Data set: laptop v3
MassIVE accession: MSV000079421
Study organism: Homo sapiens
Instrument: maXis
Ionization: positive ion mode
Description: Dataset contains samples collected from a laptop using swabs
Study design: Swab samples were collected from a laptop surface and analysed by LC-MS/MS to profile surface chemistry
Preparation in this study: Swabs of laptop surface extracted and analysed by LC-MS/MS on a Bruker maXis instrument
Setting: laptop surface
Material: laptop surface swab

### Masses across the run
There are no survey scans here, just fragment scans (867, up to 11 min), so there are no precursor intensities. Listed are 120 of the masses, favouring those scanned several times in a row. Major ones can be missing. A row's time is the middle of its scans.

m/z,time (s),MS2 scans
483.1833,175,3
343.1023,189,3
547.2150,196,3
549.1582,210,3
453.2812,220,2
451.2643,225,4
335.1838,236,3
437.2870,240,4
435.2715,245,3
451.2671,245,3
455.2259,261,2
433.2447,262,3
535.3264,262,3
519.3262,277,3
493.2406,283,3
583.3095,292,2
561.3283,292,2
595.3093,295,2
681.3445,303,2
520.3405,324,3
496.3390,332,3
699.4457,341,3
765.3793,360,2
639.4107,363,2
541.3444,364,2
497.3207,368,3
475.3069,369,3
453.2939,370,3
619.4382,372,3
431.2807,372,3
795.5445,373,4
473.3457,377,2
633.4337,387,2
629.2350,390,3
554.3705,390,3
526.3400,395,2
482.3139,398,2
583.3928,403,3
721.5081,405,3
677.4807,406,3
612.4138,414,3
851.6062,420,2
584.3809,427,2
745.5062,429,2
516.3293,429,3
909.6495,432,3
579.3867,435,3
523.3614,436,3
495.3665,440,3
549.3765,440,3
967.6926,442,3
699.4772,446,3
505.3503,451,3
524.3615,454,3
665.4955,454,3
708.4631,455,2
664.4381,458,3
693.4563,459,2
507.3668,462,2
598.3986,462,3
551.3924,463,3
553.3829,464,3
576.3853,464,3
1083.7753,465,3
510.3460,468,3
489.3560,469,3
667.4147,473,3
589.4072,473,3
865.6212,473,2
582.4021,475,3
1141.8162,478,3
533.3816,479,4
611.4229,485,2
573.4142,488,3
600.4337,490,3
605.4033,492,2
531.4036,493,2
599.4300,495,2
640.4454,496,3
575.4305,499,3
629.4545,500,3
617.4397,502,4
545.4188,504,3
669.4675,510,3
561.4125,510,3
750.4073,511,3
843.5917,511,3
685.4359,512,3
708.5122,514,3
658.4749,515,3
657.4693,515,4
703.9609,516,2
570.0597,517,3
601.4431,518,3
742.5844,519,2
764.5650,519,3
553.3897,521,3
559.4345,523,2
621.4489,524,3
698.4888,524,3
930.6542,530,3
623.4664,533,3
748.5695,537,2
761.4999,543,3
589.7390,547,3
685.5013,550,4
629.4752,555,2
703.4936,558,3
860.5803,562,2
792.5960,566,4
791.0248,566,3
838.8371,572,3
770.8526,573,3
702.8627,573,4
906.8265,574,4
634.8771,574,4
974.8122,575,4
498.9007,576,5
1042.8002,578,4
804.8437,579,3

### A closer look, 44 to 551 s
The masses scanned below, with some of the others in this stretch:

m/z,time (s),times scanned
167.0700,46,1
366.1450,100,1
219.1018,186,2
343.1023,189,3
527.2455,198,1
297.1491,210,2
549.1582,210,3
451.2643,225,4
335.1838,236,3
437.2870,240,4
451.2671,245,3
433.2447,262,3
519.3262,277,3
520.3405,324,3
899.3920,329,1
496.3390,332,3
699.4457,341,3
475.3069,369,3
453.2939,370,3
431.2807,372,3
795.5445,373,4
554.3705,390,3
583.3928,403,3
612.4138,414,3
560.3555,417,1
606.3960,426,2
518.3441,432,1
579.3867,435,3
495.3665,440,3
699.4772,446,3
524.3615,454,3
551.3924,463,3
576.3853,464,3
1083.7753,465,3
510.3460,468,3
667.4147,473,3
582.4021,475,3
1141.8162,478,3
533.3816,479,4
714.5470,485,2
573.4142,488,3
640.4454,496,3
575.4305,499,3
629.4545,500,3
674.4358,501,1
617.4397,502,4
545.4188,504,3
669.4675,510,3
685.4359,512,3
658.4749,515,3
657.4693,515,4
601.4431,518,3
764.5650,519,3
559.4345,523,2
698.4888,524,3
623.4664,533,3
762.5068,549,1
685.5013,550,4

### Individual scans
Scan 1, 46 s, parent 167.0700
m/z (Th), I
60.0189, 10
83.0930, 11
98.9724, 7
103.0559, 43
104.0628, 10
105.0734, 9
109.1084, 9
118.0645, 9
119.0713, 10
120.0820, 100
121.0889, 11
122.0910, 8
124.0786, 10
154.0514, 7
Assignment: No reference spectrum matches. No formula scored well. Fragments with one fitting formula: 118.0645 C8H8N+.

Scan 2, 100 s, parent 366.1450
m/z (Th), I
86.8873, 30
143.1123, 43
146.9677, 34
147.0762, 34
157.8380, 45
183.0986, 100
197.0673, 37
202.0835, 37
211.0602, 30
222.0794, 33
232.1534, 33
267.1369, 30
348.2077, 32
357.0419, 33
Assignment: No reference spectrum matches. No formula scored well. Fragments with one fitting formula: 147.0762 C5H11N2O3+.

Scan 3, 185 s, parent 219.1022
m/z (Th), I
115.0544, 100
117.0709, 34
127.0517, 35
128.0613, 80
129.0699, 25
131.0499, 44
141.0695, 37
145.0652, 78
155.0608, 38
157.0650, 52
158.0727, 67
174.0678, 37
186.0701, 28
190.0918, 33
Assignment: The ion is C13H15O3+.
Peak formulas, by exact mass: m/z 174.0678 C11H10O2+•; m/z 158.0727 C11H10O+•; m/z 157.0650 C11H9O+ (loss of C2H6O2); m/z 145.0652 C10H9O+ (loss of C3H6O2); m/z 141.0695 C11H9+ (loss of C2H6O3); m/z 131.0499 C9H7O+ (loss of C4H8O2); m/z 129.0699 C10H9+ (loss of C3H6O3); m/z 128.0613 C10H8+•; m/z 115.0544 C9H7+

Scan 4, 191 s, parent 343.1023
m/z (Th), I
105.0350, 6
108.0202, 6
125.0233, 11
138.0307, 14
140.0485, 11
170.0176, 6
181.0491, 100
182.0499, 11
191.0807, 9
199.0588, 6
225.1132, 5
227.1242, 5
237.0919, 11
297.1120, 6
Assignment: The ion is C15H19O9+.
Peak formulas, by exact mass: m/z 225.1132 C12H17O4+; m/z 199.0588 C9H11O5+; m/z 181.0491 C9H9O4+; m/z 138.0307 C7H6O3+•; m/z 125.0233 C6H5O3+

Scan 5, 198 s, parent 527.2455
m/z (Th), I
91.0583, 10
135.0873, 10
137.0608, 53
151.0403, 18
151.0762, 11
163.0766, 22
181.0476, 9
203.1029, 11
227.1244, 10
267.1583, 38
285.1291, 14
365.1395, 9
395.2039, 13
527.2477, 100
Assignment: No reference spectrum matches. No formula scored well. Precursor loses C5H8O4 to 395.2039. Fragments with one fitting formula: 151.0762 C9H11O2+.

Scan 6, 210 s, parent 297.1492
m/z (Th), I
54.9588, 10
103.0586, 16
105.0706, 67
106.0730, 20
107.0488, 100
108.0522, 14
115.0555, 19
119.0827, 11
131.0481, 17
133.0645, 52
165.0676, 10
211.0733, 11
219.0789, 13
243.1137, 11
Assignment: The ion is C19H21O3+.
Peak formulas, by exact mass: m/z 219.0789 C16H11O+; m/z 133.0645 C9H9O+; m/z 131.0481 C9H7O+; m/z 107.0488 C7H7O+; m/z 105.0706 C8H9+

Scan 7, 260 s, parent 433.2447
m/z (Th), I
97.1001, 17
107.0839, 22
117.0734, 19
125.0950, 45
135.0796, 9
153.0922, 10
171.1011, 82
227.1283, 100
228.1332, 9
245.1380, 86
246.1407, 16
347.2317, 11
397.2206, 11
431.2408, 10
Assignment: Ion formula probably C21H37O9+.
Peak formulas, by exact mass: m/z 397.2206 C21H33O7+ (loss of 2 H2O); m/z 245.1380 C12H21O5+; m/z 227.1283 C12H19O4+; m/z 171.1011 C9H15O3+; m/z 135.0796 C9H11O+; m/z 125.0950 C8H13O+; m/z 97.1001 C7H13+

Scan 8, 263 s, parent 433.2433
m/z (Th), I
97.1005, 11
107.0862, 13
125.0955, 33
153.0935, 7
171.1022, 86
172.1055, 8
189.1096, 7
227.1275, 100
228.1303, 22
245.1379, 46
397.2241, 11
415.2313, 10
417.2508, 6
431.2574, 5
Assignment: Ion formula probably C21H37O9+.
Peak formulas, by exact mass: m/z 415.2313 C21H35O8+ (loss of H2O); m/z 397.2241 C21H33O7+ (loss of 2 H2O); m/z 245.1379 C12H21O5+; m/z 227.1275 C12H19O4+; m/z 171.1022 C9H15O3+; m/z 125.0955 C8H13O+; m/z 107.0862 C8H11+; m/z 97.1005 C7H13+

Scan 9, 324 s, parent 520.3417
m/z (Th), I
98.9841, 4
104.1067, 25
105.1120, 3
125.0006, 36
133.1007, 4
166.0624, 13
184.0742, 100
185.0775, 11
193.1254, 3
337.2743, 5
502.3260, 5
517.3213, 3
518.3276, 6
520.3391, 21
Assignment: Fragments are those of a lysophosphatidylcholine. Mass fits LPC 18:2, C26H50NO7P, as [M+H]+.
Peak formulas, by exact mass: m/z 520.3391 precursor; m/z 502.3260 C26H49NO6P+ (loss of H2O); m/z 337.2743 C21H37O3+; m/z 184.0742 C5H15NO4P+; m/z 166.0624 C5H13NO3P+; m/z 133.1007 C10H13+; m/z 125.0006 C2H6O4P+; m/z 104.1067 C5H14NO+; m/z 98.9841 H4O4P+

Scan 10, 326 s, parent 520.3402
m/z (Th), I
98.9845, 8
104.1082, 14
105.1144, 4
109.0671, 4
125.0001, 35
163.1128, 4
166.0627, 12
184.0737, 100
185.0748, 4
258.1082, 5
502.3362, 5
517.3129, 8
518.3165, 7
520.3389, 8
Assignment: Fragments are those of a lysophosphatidylcholine. Mass fits LPC 18:2, C26H50NO7P, as [M+H]+.
Peak formulas, by exact mass: m/z 520.3389 precursor; m/z 184.0737 C5H15NO4P+; m/z 166.0627 C5H13NO3P+; m/z 125.0001 C2H6O4P+; m/z 98.9845 H4O4P+

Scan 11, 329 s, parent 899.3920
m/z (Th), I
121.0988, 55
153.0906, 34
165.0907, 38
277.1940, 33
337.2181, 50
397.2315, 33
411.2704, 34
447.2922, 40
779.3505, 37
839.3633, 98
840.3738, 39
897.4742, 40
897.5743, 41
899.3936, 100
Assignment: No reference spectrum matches. No formula scored well.

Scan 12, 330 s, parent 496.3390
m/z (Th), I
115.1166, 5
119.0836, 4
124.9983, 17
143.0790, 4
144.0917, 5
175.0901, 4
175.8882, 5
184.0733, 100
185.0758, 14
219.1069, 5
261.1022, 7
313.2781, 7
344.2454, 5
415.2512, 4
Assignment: The ion is C24H51NO7P+.
Peak formulas, by exact mass: m/z 184.0733 C5H15NO4P+

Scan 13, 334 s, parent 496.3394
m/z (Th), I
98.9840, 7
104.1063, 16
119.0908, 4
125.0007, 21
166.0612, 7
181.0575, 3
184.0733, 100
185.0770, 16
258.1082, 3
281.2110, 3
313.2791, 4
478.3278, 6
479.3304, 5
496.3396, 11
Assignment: Lipid: LPC 16:0 (C24H50NO7P, [M+H]+). The spectrum gives chain length, not branching or attachment site.
Peak formulas, by exact mass: m/z 496.3396 precursor; m/z 478.3278 C24H49NO6P+ (loss of H2O); m/z 184.0733 C5H15NO4P+; m/z 125.0007 C2H6O4P+; m/z 104.1063 C5H14NO+; m/z 98.9840 H4O4P+

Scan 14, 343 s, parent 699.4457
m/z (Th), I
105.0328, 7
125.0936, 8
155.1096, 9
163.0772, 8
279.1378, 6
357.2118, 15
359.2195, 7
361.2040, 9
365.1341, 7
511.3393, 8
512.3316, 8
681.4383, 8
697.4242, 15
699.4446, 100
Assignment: C35H59ClF3N8O+ fits the precursor's mass; [M+H]+ of C35H58ClF3N8O. Structure not assigned.
Peak formulas, by exact mass: m/z 699.4446 precursor; m/z 681.4383 C35H57ClF3N8+ (loss of H2O); m/z 155.1096 C4H13F2N4+; m/z 105.0328 C7H5O+

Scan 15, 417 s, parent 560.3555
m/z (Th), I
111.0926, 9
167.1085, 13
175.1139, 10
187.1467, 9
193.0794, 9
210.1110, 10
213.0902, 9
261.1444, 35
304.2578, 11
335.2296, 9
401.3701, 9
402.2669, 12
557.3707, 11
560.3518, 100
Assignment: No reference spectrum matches. No formula scored well. Fragments with one fitting formula: 111.0926 C6H11N2+.

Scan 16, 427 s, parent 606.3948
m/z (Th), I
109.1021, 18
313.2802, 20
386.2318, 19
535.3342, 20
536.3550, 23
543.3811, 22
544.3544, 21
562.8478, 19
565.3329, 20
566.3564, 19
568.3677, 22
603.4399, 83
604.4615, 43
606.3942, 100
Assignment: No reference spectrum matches. No formula scored well. Fragments with one fitting formula: 109.1021 C8H13+.

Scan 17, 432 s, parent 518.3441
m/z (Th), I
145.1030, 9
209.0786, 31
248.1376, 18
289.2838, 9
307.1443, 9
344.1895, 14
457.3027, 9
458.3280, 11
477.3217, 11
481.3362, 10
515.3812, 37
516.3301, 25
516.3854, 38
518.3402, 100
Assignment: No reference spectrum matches. No formula scored well.

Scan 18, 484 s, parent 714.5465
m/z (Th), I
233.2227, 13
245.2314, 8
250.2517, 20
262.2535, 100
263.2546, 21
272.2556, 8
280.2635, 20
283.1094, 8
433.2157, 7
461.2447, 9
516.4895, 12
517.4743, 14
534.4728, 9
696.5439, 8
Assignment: Tentatively the lipid HexCer 34:2;O3 (C40H75NO9, [M+H]+). A better scan would help confirm this.
Peak formulas, by exact mass: m/z 696.5439 C40H74NO8+ (loss of H2O); m/z 534.4728 C30H64NO6+; m/z 517.4743 C38H61+; m/z 516.4895 C35H64O2+•; m/z 280.2635 C18H34NO+; m/z 262.2535 C18H32N+; m/z 250.2517 C17H32N+

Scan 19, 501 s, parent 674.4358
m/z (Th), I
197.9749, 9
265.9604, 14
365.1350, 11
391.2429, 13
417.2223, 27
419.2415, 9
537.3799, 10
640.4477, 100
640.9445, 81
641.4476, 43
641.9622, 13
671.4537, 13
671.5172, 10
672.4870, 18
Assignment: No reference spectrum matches. No formula scored well. Precursor loses H2S to 640.4477.

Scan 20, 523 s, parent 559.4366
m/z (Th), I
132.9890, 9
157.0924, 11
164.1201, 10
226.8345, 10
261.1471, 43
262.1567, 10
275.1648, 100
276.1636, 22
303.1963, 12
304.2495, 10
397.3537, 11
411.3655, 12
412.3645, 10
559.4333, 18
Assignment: The ion is C35H59O5+.
Peak formulas, by exact mass: m/z 559.4333 precursor; m/z 303.1963 C19H27O3+; m/z 275.1648 C17H23O3+; m/z 262.1567 C16H22O3+•; m/z 261.1471 C16H21O3+; m/z 164.1201 C11H16O+•

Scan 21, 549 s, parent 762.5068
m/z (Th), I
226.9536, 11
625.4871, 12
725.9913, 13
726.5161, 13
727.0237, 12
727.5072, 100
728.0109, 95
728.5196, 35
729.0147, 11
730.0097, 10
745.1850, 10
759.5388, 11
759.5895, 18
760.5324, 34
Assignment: Ion formula probably C43H73NO8P+. Some main peaks are unassigned, so the spectrum may be mixed.

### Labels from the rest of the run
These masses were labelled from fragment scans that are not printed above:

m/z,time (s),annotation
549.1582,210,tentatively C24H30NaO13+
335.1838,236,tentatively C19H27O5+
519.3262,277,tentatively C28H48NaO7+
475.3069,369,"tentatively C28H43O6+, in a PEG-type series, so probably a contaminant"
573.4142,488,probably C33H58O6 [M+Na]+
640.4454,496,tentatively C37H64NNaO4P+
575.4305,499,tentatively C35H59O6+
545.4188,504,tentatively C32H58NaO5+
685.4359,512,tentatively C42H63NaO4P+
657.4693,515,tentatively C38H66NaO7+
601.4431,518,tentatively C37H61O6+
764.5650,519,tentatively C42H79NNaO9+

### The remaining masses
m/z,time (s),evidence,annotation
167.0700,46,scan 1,not assigned
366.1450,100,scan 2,not assigned
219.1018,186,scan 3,C13H15O3+
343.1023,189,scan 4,C15H19O9+
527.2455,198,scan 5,not assigned
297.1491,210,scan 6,C19H21O3+
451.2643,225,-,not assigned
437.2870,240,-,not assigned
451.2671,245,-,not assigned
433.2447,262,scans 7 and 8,tentatively C21H37O9+
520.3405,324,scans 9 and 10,"LPC 18:2, C26H50NO7P [M+H]+"
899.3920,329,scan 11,not assigned
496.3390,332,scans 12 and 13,"LPC 16:0, C24H50NO7P [M+H]+"
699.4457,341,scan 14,probably C35H58ClF3N8O [M+H]+
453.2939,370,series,"probably a PEG-type polymer or detergent, one of a series 44.026 Da apart in neutral mass"
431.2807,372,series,"probably a PEG-type polymer or detergent, one of a series 44.026 Da apart in neutral mass"
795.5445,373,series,"probably a PEG-type polymer or detergent, one of a series 44.026 Da apart in neutral mass"
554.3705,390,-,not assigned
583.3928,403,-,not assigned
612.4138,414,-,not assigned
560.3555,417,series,"probably a PEG-type polymer or detergent, one of a series 44.026 Da apart in neutral mass"
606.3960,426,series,"probably a PEG-type polymer or detergent, one of a series 44.026 Da apart in neutral mass"
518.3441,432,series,"probably a PEG-type polymer or detergent, one of a series 44.026 Da apart in neutral mass"
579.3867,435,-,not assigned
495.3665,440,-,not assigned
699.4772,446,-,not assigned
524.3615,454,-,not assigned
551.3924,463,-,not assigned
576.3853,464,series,"probably a PEG-type polymer or detergent, one of a series 44.026 Da apart in neutral mass"
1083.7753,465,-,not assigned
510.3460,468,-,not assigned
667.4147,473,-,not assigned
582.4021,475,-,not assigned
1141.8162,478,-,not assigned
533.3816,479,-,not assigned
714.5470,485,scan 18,"tentatively HexCer 34:2;O3, C40H75NO9 [M+H]+"
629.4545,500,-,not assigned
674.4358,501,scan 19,not assigned
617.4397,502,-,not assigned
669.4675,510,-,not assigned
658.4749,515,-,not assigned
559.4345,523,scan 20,C35H59O5+
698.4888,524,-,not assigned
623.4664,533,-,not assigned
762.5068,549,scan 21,tentatively C43H73NO8P+ (the spectrum may be mixed)
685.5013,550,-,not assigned